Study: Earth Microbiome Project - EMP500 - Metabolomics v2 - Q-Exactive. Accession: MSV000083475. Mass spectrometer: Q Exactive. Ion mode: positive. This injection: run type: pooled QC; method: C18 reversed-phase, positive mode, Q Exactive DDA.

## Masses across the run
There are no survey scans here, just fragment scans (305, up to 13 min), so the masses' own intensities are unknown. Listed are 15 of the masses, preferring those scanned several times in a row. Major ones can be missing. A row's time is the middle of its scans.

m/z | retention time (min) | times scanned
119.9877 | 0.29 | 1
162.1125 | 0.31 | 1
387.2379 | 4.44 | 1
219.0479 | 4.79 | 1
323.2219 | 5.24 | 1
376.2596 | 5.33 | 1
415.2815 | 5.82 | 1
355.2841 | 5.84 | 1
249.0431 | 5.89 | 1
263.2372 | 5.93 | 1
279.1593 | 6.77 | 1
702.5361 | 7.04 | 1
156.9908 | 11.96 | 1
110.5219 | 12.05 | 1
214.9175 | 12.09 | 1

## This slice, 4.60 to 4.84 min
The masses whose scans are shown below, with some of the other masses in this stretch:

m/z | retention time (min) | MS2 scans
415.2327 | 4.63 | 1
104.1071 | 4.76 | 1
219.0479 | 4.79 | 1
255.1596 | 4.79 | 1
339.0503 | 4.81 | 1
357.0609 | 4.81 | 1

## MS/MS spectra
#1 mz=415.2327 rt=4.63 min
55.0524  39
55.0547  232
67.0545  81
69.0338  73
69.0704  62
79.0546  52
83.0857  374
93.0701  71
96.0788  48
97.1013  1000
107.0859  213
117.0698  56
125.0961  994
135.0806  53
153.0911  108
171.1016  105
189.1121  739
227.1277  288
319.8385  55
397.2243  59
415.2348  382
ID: The ion is C21H35O8+. (p = 0.94).
Assigned peaks: 55.0547: C4H7+; 67.0545: C5H7+; 69.0338: C4H5O+; 69.0704: C5H9+; 79.0546: C6H7+; 83.0857: C6H11+; 93.0701: C7H9+; 97.1013: C7H13+; 107.0859: C8H11+; 117.0698: C9H9+; 125.0961: C8H13O+; 135.0806: C9H11O+; 153.0911: C9H13O2+; 171.1016: C9H15O3+; 189.1121: C9H17O4+; 227.1277: C12H19O4+ (loss of C9H16O4); 415.2348: C21H35O8+ precursor

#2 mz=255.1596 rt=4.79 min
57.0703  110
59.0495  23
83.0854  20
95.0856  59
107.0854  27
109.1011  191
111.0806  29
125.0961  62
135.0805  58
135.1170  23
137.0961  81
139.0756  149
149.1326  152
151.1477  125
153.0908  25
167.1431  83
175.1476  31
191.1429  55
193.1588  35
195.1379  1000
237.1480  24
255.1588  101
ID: The ion is C14H23O4+. (p = 0.99).
Assigned peaks: 57.0703: C4H9+ (loss of C10H14O4); 95.0856: C7H11+ (loss of C7H12O4); 109.1011: C8H13+ (loss of C6H10O4); 125.0961: C8H13O+ (loss of C6H10O3); 135.0805: C9H11O+ (loss of C5H12O3); 137.0961: C9H13O+ (loss of C5H10O3); 139.0756: C8H11O2+ (loss of C6H12O2); 149.1326: C11H17+ (loss of C3H6O4); 151.1477: C11H19+ (loss of C3H4O4); 167.1431: C11H19O+ (loss of C3H4O3); 191.1429: C13H19O+ (loss of CH2O2 + H2O); 195.1379: C12H19O2+ (loss of C2H4O2); 255.1588: C14H23O4+ precursor

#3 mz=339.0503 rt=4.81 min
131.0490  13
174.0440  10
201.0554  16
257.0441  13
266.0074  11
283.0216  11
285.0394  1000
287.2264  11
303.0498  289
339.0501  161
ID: Best ion formula, uncertain: C18H11O7+. (p = 0.50).
Assigned peaks: 285.0394: C15H9O6+ (loss of C3H2O); 339.0501: C18H11O7+ precursor

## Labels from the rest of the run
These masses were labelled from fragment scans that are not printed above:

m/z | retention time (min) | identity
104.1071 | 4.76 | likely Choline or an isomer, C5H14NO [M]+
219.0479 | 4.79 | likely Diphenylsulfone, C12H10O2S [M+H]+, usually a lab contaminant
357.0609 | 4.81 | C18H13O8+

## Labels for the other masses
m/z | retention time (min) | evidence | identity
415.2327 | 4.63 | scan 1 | C21H35O8+
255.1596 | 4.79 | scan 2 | C14H23O4+
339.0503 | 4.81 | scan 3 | tentatively C18H11O7+